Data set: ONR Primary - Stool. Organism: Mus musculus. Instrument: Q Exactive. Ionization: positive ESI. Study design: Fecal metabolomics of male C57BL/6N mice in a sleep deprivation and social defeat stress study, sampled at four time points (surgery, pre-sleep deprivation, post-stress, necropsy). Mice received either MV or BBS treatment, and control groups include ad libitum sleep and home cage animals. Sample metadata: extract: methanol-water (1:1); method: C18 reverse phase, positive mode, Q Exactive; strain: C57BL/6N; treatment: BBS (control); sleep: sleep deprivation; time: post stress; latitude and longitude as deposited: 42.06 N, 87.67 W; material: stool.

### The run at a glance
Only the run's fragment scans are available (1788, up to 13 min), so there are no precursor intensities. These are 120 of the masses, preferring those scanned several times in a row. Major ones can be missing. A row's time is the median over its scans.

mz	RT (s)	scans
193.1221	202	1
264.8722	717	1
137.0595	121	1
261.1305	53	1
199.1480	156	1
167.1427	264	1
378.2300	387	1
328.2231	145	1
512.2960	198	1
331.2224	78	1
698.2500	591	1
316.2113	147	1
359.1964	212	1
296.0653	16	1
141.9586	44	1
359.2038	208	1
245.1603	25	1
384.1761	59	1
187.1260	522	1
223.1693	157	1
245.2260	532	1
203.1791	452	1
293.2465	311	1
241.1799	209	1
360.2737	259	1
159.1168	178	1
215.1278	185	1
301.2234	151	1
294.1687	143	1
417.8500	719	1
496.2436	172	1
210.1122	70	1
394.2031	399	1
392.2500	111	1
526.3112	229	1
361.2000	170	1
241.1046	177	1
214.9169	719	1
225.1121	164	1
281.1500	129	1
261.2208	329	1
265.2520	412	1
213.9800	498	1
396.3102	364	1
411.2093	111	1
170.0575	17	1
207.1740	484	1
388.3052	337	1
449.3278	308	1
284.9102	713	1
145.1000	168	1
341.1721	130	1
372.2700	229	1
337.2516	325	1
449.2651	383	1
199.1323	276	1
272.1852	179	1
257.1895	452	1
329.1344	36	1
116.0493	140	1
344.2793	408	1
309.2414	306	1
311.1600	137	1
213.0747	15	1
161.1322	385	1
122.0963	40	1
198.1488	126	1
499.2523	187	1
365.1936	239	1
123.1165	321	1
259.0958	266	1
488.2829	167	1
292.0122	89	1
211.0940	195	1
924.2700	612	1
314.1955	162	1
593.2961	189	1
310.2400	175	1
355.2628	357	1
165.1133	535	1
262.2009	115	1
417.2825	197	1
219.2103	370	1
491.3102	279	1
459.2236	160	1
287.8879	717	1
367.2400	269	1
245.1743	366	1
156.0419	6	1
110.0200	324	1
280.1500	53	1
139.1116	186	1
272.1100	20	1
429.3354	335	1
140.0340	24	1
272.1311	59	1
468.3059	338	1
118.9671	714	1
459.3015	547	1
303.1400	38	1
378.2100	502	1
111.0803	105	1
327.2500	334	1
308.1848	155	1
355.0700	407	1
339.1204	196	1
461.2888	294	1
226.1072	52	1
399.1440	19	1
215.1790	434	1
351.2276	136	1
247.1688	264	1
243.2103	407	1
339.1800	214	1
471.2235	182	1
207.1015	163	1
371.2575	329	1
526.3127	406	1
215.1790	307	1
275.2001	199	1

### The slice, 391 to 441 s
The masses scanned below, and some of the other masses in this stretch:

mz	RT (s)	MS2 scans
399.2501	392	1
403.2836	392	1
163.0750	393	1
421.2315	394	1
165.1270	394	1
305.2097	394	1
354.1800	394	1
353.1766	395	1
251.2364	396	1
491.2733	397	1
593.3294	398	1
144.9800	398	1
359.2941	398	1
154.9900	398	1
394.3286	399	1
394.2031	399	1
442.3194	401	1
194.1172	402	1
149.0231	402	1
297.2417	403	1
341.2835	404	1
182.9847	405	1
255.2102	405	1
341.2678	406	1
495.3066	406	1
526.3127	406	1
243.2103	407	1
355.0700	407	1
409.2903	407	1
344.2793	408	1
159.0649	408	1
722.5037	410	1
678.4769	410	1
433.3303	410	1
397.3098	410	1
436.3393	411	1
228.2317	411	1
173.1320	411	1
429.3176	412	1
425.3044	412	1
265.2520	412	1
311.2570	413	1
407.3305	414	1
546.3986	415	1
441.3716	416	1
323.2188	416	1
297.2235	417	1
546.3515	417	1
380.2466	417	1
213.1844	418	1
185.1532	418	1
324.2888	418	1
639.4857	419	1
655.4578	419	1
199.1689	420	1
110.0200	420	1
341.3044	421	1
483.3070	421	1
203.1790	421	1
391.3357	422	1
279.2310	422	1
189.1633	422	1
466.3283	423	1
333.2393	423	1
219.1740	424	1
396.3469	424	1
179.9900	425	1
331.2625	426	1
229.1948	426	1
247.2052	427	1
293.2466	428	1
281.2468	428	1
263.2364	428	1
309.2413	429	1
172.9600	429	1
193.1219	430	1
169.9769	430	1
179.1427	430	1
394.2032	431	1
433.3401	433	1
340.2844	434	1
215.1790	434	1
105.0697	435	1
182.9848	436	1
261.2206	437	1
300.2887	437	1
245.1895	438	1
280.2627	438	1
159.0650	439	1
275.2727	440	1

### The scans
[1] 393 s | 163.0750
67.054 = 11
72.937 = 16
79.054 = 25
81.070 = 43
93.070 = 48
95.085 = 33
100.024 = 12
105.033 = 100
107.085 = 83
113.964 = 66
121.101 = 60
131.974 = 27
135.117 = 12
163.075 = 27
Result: Tentatively 2-methoxycinnamaldehyde, COc1ccccc1C=CC=O (C10H10O2, [M+H]+). Estimated probability 0.56.
Peak formulas, by exact mass: 67.054: C5H7+ (loss of C5H4O2) | 79.054: C6H7+ (loss of C4H4O2) | 81.070: C6H9+ (loss of C4H2O2) | 93.070: C7H9+ (loss of C3H2O2) | 105.033: C7H5O+ (loss of C3H6O) | 107.085: C8H11+ (loss of C2O2) | 163.075: precursor
Possible structures for C10H10O2 [M+H]+ (probability): 2-methoxycinnamaldehyde, COc1ccccc1C=CC=O (56%) | bicyclo[2.2.2]octa-2,5-diene-2,3-dicarbaldehyde, O=CC1=C(C=O)C2C=CC1CC2 (14%) | cyclopropyl benzoate, O=C(OC1CC1)c1ccccc1 (10%) | none of these (20%)

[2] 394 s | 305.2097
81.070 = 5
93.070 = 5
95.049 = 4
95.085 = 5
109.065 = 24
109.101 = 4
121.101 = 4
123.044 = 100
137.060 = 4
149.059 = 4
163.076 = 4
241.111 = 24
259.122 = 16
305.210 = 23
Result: Best ion formula, uncertain: C19H29O3+. Estimated probability 0.79.
Peak formulas, by exact mass: 81.070: C6H9+ | 93.070: C7H9+ | 95.049: C6H7O+ | 95.085: C7H11+ | 109.065: C7H9O+ | 109.101: C8H13+ | 121.101: C9H13+ | 123.044: C7H7O2+ | 149.059: C9H9O2+ | 163.076: C10H11O2+ | 305.210: precursor

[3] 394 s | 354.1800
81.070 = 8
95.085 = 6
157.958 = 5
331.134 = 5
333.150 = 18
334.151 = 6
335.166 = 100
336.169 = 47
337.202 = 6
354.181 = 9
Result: Ion formula C20H22FN4O+; adduct and structure open. The selected precursor is its M+1 isotope peak. Estimated probability 0.91.

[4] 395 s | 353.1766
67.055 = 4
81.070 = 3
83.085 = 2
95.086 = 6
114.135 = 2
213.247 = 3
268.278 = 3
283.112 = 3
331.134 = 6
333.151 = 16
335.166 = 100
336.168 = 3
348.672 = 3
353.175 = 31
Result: Ion formula C20H22FN4O+; adduct and structure open. This scan alone may not settle the call. Estimated probability 0.91.
Peak formulas, by exact mass: 95.086: C7H11+ | 335.166: C20H20FN4+ (loss of H2O) | 353.175: precursor

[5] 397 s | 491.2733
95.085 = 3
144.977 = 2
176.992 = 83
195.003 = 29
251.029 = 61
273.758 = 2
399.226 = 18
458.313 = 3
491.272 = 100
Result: Likely the lipid LPG O-16:1 (C22H45O8P, [M+Na]+). Estimated probability 0.70.
Peak formulas, by exact mass: 176.992: C3H7NaO5P+ | 195.003: C3H9NaO6P+ | 251.029: C6H13NaO7P+ | 399.226: C19H37NaO5P+ (loss of C3H8O3) | 491.272: precursor

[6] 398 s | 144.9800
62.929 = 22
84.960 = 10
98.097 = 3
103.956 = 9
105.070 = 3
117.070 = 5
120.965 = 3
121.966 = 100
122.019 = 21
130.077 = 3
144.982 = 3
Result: Likely inorganic or metal-containing ion. Estimated probability 0.80.

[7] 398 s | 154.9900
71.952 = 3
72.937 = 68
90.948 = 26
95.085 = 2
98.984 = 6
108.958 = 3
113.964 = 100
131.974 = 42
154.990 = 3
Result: Likely inorganic or metal-containing ion. Estimated probability 0.80.

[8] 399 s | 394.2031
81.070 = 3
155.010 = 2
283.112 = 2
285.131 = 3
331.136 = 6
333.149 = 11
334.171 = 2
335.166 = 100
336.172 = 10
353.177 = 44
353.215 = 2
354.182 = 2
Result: Best ion formula, uncertain: C22H25FN5O+. Another ion of the same compound would help confirm this. Estimated probability 0.72.
Peak formulas, by exact mass: 331.136: C20H16FN4+ | 333.149: C20H18FN4+ (loss of C2H7NO) | 335.166: C20H20FN4+ (loss of C2H5NO) | 353.177: C20H22FN4O+ (loss of C2H3N)

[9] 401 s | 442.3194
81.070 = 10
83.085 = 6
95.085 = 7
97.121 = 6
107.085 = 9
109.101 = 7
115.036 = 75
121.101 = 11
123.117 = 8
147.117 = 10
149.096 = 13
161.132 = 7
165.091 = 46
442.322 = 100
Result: Low-mass fragments fit 161.132 C12H17+, 149.096 C10H13O+, 147.117 C11H15+, 123.117 C9H15+, 121.101 C9H13+, 109.101 C8H13+, 107.085 C8H11+, 95.085 C7H11+, 83.085 C6H11+, 81.070 C6H9+. No confident formula. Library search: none.

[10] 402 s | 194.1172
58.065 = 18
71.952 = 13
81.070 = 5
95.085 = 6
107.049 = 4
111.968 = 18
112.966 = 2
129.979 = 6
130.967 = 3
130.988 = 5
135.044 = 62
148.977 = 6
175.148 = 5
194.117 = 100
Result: Tentatively (4-carboxyphenyl)methyl-trimethylazanium, C[N+](C)(C)Cc1ccc(C(=O)O)cc1 (C11H16NO2, [M]+). Estimated probability 0.51.
Peak formulas, by exact mass: 58.065: C3H8N+ | 81.070: C6H9+ | 95.085: C7H11+ (loss of C4H5NO2) | 107.049: C7H7O+ (loss of C4H9NO) | 135.044: C8H7O2+ (loss of C3H9N) | 194.117: precursor
Possible structures for C11H16NO2 [M]+ (probability): (4-carboxyphenyl)methyl-trimethylazanium, C[N+](C)(C)Cc1ccc(C(=O)O)cc1 (51%) | none of these (49%)

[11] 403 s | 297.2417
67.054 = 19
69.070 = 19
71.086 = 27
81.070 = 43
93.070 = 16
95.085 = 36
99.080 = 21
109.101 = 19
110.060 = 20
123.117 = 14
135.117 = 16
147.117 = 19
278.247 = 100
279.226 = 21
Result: Ion formula C18H33O3+; adduct and structure open. Estimated probability 1.00.
Peak formulas, by exact mass: 67.054: C5H7+ | 69.070: C5H9+ | 71.086: C5H11+ | 81.070: C6H9+ | 93.070: C7H9+ | 95.085: C7H11+ | 99.080: C6H11O+ | 109.101: C8H13+ | 123.117: C9H15+ | 135.117: C10H15+ | 147.117: C11H15+

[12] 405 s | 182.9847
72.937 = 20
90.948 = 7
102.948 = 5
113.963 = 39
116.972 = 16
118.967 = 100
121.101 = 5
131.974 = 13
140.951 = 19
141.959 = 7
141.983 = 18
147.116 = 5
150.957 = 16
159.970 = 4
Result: Likely inorganic or metal-containing ion. Estimated probability 0.80.

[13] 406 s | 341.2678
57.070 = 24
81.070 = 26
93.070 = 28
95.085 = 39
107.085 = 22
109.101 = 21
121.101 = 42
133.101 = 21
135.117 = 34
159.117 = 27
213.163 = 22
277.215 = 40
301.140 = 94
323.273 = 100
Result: Low-mass fragments fit 135.117 C10H15+, 133.101 C10H13+, 121.101 C9H13+, 109.101 C8H13+, 107.085 C8H11+, 95.085 C7H11+, 93.070 C7H9+, 81.070 C6H9+, 57.070 C4H9+. No confident formula. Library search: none.

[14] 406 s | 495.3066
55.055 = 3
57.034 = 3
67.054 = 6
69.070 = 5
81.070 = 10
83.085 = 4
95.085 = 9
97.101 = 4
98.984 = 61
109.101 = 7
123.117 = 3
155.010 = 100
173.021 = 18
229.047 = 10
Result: Ion C24H48O8P+, likely [M+H]+ of C24H47O8P; structure open. Estimated probability 0.99. Likely class: Glycerophospholipids.
Peak formulas, by exact mass: 67.054: C5H7+ | 69.070: C5H9+ | 81.070: C6H9+ | 83.085: C6H11+ | 95.085: C7H11+ | 98.984: H4O4P+ | 109.101: C8H13+ | 155.010: C3H8O5P+ | 173.021: C3H10O6P+ | 229.047: C6H14O7P+

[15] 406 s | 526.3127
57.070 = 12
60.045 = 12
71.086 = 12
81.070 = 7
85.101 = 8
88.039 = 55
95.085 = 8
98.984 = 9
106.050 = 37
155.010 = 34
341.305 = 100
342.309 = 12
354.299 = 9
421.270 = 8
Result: Tentatively the lipid LPS 18:0 (C24H48NO9P, [M+H]+). Estimated probability 0.69.
Peak formulas, by exact mass: 57.070: C4H9+ | 60.045: C2H6NO+ | 71.086: C5H11+ | 81.070: C6H9+ | 85.101: C6H13+ | 88.039: C3H6NO2+ | 95.085: C7H11+ | 98.984: H4O4P+ | 106.050: C3H8NO3+ | 155.010: C3H8O5P+ | 341.305: C21H41O3+ | 354.299: C21H40NO3+ | 421.270: C21H42O6P+

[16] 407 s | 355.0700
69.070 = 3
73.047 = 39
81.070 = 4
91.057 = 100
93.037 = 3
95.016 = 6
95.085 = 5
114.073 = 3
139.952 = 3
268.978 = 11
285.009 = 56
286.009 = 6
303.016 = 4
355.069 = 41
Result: Likely siloxane background ion. Estimated probability 0.95.

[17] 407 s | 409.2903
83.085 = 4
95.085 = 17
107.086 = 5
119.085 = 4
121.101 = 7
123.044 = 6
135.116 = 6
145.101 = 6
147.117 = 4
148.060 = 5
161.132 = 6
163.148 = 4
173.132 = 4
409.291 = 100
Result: Low-mass fragments fit 173.132 C13H17+, 163.148 C12H19+, 161.132 C12H17+, 148.060 C5H10NO4+, 145.101 C11H13+, 135.116 C10H15+, 123.044 C7H7O2+, 121.101 C9H13+, 119.085 C9H11+, 107.086 C8H11+, 95.085 C7H11+, 83.085 C6H11+. Candidate ion formulas, none certain: C19H41N2O7+, score 0.13. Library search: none.

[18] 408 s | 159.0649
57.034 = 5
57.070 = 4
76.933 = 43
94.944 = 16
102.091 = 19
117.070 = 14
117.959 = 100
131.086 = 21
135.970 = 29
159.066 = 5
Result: Likely inorganic or metal-containing ion. This scan alone may not settle the call. Estimated probability 0.78.

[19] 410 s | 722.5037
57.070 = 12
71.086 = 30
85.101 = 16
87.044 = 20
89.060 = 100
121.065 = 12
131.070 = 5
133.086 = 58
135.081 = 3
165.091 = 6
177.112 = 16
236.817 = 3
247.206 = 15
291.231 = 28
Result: [M+NH4]+ of C37H68O12; a weak lead is CCCCCCCCCc1ccc(OCCOCCOCCOCCOCCOCCOCCOCCOCCOCCOCCO)cc1 or something close to it. Estimated probability 0.53. Likely class: Phenol ethers.
Peak formulas, by exact mass: 57.070: C4H9+ | 71.086: C5H11+ | 85.101: C6H13+ | 87.044: C4H7O2+ | 89.060: C4H9O2+ | 121.065: C8H9O+ | 131.070: C6H11O3+ | 133.086: C6H13O3+ | 165.091: C10H13O2+ | 177.112: C8H17O4+ | 247.206: C17H27O+ | 291.231: C19H31O2+
Possible structures for C37H68O12 [M+NH4]+ (probability): CCCCCCCCCc1ccc(OCCOCCOCCOCCOCCOCCOCCOCCOCCOCCOCCO)cc1 (37%) | CCCCCCC(C)(C)c1ccc(OCCOCCOCCOCCOCCOCCOCCOCCOCCOCCOCCO)cc1 (11%) | CCC(C)CCC(CC)c1ccc(OCCOCCOCCOCCOCCOCCOCCOCCOCCOCCOCCO)cc1 (6%) | none of these (46%)

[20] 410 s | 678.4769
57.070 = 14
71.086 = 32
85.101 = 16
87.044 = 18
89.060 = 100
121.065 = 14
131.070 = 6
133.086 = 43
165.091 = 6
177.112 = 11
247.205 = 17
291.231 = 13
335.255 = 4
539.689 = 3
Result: Ion C35H68NO11+, likely [M+NH4]+ of C35H64O11; structure open. Estimated probability 0.99.
Peak formulas, by exact mass: 57.070: C4H9+ | 71.086: C5H11+ | 85.101: C6H13+ | 87.044: C4H7O2+ | 89.060: C4H9O2+ | 121.065: C8H9O+ | 131.070: C6H11O3+ | 133.086: C6H13O3+ | 165.091: C10H13O2+ | 177.112: C8H17O4+ | 247.205: C17H27O+ | 291.231: C19H31O2+
Possible structures for C35H64O11 [M+NH4]+ (probability): CCCCCCCCCc1ccc(OCCOCCOCCOCCOCCOCCOCCOCCOCCOCCO)cc1 (29%) | CCCCCCC(C)(C)c1ccc(OCCOCCOCCOCCOCCOCCOCCOCCOCCOCCO)cc1 (14%) | CC(C)C(C)CC(C)(C)c1ccc(OCCOCCOCCOCCOCCOCCOCCOCCOCCOCCO)cc1 (6%) | CC(C)CCCCCCc1ccc(OCCOCCOCCOCCOCCOCCOCCOCCOCCOCCO)cc1 (3%) | none of these (48%)

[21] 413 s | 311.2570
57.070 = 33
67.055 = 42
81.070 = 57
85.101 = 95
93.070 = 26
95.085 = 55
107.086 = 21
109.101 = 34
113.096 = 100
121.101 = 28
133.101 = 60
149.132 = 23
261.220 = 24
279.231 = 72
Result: Tentatively the lipid FA 18:2;O methyl ester (C19H34O3, [M+H]+). Estimated probability 0.58.
Peak formulas, by exact mass: 57.070: C4H9+ | 67.055: C5H7+ | 81.070: C6H9+ | 85.101: C6H13+ | 93.070: C7H9+ | 95.085: C7H11+ | 107.086: C8H11+ | 109.101: C8H13+ | 113.096: C7H13O+ | 121.101: C9H13+ | 133.101: C10H13+ | 149.132: C11H17+ | 261.220: C18H29O+ | 279.231: C18H31O2+ (loss of CH4O)

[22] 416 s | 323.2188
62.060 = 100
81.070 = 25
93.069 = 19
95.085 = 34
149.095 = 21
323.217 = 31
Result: Low-mass fragments fit 95.085 C7H11+, 93.069 C7H9+, 81.070 C6H9+, 62.060 C2H8NO+. No confident formula. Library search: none.

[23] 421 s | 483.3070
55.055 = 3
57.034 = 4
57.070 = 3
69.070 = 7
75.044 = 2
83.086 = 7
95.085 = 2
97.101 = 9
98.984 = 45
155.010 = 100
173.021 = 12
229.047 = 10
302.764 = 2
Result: Tentatively the lipid LPG O-17:1 (C23H47O8P, [M+H]+). Estimated probability 0.55.
Peak formulas, by exact mass: 69.070: C5H9+ | 83.086: C6H11+ | 97.101: C7H13+ | 98.984: H4O4P+ | 155.010: C3H8O5P+ | 173.021: C3H10O6P+ | 229.047: C6H14O7P+

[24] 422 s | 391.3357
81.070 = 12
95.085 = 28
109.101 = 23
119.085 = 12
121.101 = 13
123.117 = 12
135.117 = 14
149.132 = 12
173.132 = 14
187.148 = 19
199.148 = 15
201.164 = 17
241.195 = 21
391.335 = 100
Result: Best ion formula, uncertain: C29H43+. Estimated probability 0.74.
Peak formulas, by exact mass: 81.070: C6H9+ | 95.085: C7H11+ | 109.101: C8H13+ | 119.085: C9H11+ | 121.101: C9H13+ | 123.117: C9H15+ | 135.117: C10H15+ | 149.132: C11H17+ | 173.132: C13H17+ | 187.148: C14H19+ | 199.148: C15H19+ | 201.164: C15H21+ | 241.195: C18H25+ | 391.335: precursor

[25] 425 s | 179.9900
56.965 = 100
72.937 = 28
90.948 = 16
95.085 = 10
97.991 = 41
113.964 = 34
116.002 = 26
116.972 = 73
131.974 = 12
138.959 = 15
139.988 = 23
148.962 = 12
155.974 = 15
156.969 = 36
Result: Likely inorganic or metal-containing ion. Estimated probability 0.80.

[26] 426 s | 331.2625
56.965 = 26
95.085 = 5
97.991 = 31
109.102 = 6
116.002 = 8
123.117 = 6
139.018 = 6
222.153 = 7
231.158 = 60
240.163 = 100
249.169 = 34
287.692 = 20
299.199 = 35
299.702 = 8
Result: Ion formula C22H35O2+; adduct and structure open. This scan alone may not settle the call. Much of the strong signal is not assigned to this ion.

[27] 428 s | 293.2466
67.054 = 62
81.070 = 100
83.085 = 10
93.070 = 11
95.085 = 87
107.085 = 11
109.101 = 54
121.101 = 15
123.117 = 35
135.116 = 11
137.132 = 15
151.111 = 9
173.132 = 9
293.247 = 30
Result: Tentatively the lipid FA 18:3 methyl ester (C19H32O2, [M+H]+). Estimated probability 0.84.
Peak formulas, by exact mass: 67.054: C5H7+ | 81.070: C6H9+ | 83.085: C6H11+ | 93.070: C7H9+ | 95.085: C7H11+ | 107.085: C8H11+ | 109.101: C8H13+ | 121.101: C9H13+ | 123.117: C9H15+ | 135.116: C10H15+ | 137.132: C10H17+ | 151.111: C10H15O+ | 293.247: precursor

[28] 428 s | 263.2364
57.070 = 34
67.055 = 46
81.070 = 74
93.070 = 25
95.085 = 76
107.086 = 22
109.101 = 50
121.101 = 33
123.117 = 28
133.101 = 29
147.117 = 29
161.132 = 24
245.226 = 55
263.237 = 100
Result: Ion formula C18H31O+; adduct and structure open. Estimated probability 1.00. Likely class: Fatty Acyls.
Peak formulas, by exact mass: 57.070: C4H9+ | 67.055: C5H7+ | 81.070: C6H9+ | 93.070: C7H9+ | 95.085: C7H11+ | 107.086: C8H11+ | 109.101: C8H13+ | 121.101: C9H13+ | 123.117: C9H15+ | 133.101: C10H13+ | 147.117: C11H15+ | 161.132: C12H17+ | 245.226: C18H29+ (loss of H2O) | 263.237: precursor

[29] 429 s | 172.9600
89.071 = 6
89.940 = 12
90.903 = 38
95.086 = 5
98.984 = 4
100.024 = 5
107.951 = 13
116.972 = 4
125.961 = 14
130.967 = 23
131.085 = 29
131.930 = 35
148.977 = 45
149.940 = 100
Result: Likely inorganic or metal-containing ion. Estimated probability 0.80.

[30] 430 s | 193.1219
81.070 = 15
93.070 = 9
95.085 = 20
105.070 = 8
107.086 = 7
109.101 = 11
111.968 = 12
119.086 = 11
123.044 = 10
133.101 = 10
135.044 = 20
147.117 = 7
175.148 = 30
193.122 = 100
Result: Ion formula C12H17O2+; adduct and structure open. Estimated probability 1.00.
Peak formulas, by exact mass: 81.070: C6H9+ | 93.070: C7H9+ | 95.085: C7H11+ (loss of C5H6O2) | 105.070: C8H9+ (loss of C4H8O2) | 107.086: C8H11+ (loss of C4H6O2) | 109.101: C8H13+ (loss of C4H4O2) | 119.086: C9H11+ (loss of C3H6O2) | 123.044: C7H7O2+ (loss of C5H10) | 133.101: C10H13+ (loss of C2H4O2) | 135.044: C8H7O2+ (loss of C4H10) | 147.117: C11H15+ (loss of CH2O2) | 193.122: precursor

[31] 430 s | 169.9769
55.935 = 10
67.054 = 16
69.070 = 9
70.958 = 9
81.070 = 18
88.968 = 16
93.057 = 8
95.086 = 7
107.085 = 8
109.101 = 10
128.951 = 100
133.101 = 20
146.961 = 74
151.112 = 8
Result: Reads as iron adduct ion (FeC4H6N2O2+). Estimated probability 0.83.

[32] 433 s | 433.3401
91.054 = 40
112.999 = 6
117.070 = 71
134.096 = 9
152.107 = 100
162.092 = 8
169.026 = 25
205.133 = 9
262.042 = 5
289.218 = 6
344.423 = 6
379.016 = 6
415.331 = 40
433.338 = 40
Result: Ion C26H45N2O3+, likely [M+H]+ of C26H44N2O3; structure open. Estimated probability 0.88.
Peak formulas, by exact mass: 91.054: C7H7+ | 117.070: C9H9+ | 134.096: C9H12N+ | 152.107: C9H14NO+ | 162.092: C10H12NO+ | 205.133: C12H17N2O+ | 415.331: C26H43N2O2+ (loss of H2O) | 433.338: precursor
Possible structures for C26H44N2O3 [M+H]+ (probability): CCCCCCCCCCCCCC(=O)NC(C)C(=O)NC(CO)Cc1ccccc1 (in silico) (18%) | none of these (82%)

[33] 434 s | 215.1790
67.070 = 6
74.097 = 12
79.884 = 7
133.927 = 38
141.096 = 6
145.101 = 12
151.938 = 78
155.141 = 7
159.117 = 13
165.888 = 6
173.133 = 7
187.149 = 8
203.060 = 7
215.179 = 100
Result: Ion formula C16H23+; adduct and structure open. This scan alone may not settle the call.

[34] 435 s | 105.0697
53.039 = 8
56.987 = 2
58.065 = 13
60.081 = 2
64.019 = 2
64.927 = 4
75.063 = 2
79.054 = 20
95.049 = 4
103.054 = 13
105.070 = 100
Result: Ion formula C8H9+; adduct and structure open.

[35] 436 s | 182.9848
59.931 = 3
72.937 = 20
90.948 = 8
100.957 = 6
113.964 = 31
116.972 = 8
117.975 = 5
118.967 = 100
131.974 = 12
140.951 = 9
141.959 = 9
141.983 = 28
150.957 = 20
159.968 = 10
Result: Likely inorganic or metal-containing ion. Estimated probability 0.80.

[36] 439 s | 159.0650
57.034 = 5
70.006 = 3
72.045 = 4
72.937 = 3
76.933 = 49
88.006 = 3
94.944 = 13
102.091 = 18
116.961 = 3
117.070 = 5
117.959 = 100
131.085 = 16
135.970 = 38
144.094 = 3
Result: Likely inorganic or metal-containing ion. This scan alone may not settle the call. Estimated probability 0.78.

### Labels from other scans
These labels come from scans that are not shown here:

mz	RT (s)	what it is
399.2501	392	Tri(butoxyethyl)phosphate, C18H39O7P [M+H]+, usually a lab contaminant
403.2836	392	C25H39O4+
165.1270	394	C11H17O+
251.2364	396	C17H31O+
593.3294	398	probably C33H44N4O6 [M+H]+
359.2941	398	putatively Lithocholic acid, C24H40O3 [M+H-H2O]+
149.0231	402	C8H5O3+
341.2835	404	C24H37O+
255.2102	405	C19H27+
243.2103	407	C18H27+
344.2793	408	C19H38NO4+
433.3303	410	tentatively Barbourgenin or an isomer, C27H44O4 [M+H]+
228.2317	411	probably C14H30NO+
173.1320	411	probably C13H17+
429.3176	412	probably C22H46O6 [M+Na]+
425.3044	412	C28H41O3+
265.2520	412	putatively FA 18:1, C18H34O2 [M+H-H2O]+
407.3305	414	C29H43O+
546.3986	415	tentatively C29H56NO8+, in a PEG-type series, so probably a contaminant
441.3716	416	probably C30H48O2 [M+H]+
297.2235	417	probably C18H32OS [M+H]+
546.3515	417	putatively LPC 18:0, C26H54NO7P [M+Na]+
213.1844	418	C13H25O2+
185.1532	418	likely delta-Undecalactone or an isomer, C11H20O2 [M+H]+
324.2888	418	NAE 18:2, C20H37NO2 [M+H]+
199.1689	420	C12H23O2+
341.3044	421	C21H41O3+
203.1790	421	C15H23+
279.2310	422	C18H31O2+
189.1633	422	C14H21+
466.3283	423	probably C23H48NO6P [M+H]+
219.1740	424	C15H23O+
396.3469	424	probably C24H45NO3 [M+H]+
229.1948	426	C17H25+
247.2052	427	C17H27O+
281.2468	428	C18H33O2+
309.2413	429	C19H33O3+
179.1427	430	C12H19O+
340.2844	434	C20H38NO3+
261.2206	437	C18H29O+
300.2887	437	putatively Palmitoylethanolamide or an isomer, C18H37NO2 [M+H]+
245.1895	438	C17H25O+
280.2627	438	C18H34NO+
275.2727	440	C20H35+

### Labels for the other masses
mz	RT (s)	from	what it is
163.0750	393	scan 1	tentatively 2-methoxycinnamaldehyde, C10H10O2 [M+H]+
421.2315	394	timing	probably [M+Na]+ of the molecule that gives 399.2501 (Tri(butoxyethyl)phosphate), usually a lab contaminant
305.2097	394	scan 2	tentatively C19H29O3+
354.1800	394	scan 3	perhaps an isotope peak of C20H22FN4O+
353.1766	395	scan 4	probably C20H22FN4O+
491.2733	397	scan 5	likely LPG O-16:1, C22H45O8P [M+Na]+
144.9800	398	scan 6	probably an inorganic or metal-containing ion
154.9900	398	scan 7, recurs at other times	probably an inorganic or metal-containing ion (perhaps background, or a peak's tail)
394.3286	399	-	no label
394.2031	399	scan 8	tentatively C22H25FN5O+
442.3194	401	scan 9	no label
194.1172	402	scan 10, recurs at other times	tentatively (4-carboxyphenyl)methyl-trimethylazanium, C11H16NO2 [M]+, usually a lab contaminant (perhaps background, or a peak's tail)
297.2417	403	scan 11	C18H33O3+
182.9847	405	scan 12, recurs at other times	probably an inorganic or metal-containing ion (perhaps background, or a peak's tail)
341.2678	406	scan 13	no label
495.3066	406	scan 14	probably C24H47O8P [M+H]+
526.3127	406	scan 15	tentatively LPS 18:0, C24H48NO9P [M+H]+
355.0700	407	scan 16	probably a siloxane background ion
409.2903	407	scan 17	no label
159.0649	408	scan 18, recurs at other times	probably an inorganic or metal-containing ion (perhaps background, or a peak's tail)
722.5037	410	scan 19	tentatively CCCCCCCCCc1ccc(OCCOCCOCCOCCOCCOCCOCCOCCOCCOCCOCCO)cc1 or an isomer, C37H68O12 [M+NH4]+, usually a lab contaminant
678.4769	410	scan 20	probably C35H64O11 [M+NH4]+, in a PEG-type series, so probably a contaminant
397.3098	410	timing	probably [M+H-2H2O]+ of the molecule that gives 433.3303 (tentatively Barbourgenin or an isomer)
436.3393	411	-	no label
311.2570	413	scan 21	tentatively FA 18:2;O methyl ester, C19H34O3 [M+H]+
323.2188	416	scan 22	no label
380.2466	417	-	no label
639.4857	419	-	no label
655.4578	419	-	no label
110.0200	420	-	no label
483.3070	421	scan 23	tentatively LPG O-17:1, C23H47O8P [M+H]+
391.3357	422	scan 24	tentatively C29H43+
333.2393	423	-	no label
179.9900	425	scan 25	probably an inorganic or metal-containing ion
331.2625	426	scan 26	probably C22H35O2+ (the spectrum may be mixed)
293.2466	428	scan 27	tentatively FA 18:3 methyl ester, C19H32O2 [M+H]+
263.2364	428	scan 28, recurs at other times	C18H31O+ (perhaps background, or a peak's tail)
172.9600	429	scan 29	probably an inorganic or metal-containing ion
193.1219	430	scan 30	C12H17O2+
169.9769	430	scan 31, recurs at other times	probably an iron adduct ion (perhaps background, or a peak's tail)
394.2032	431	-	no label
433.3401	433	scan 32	probably C26H44N2O3 [M+H]+
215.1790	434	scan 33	probably C16H23+
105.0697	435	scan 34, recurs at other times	probably C8H9+ (perhaps background, or a peak's tail)
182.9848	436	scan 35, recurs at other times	probably an inorganic or metal-containing ion (perhaps background, or a peak's tail)
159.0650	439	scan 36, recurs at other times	probably an inorganic or metal-containing ion (perhaps background, or a peak's tail)

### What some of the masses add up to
- At 392 s, 2 masses probably come from one molecule, Tri(butoxyethyl)phosphate (C18H39O7P), usually a lab contaminant: 399.2501 [M+H]+ and 421.2315 [M+Na]+.
- At 410 s, 2 masses probably come from one molecule, tentatively Barbourgenin or an isomer (C27H44O4): 433.3303 [M+H]+ and 397.3098 [M+H-2H2O]+.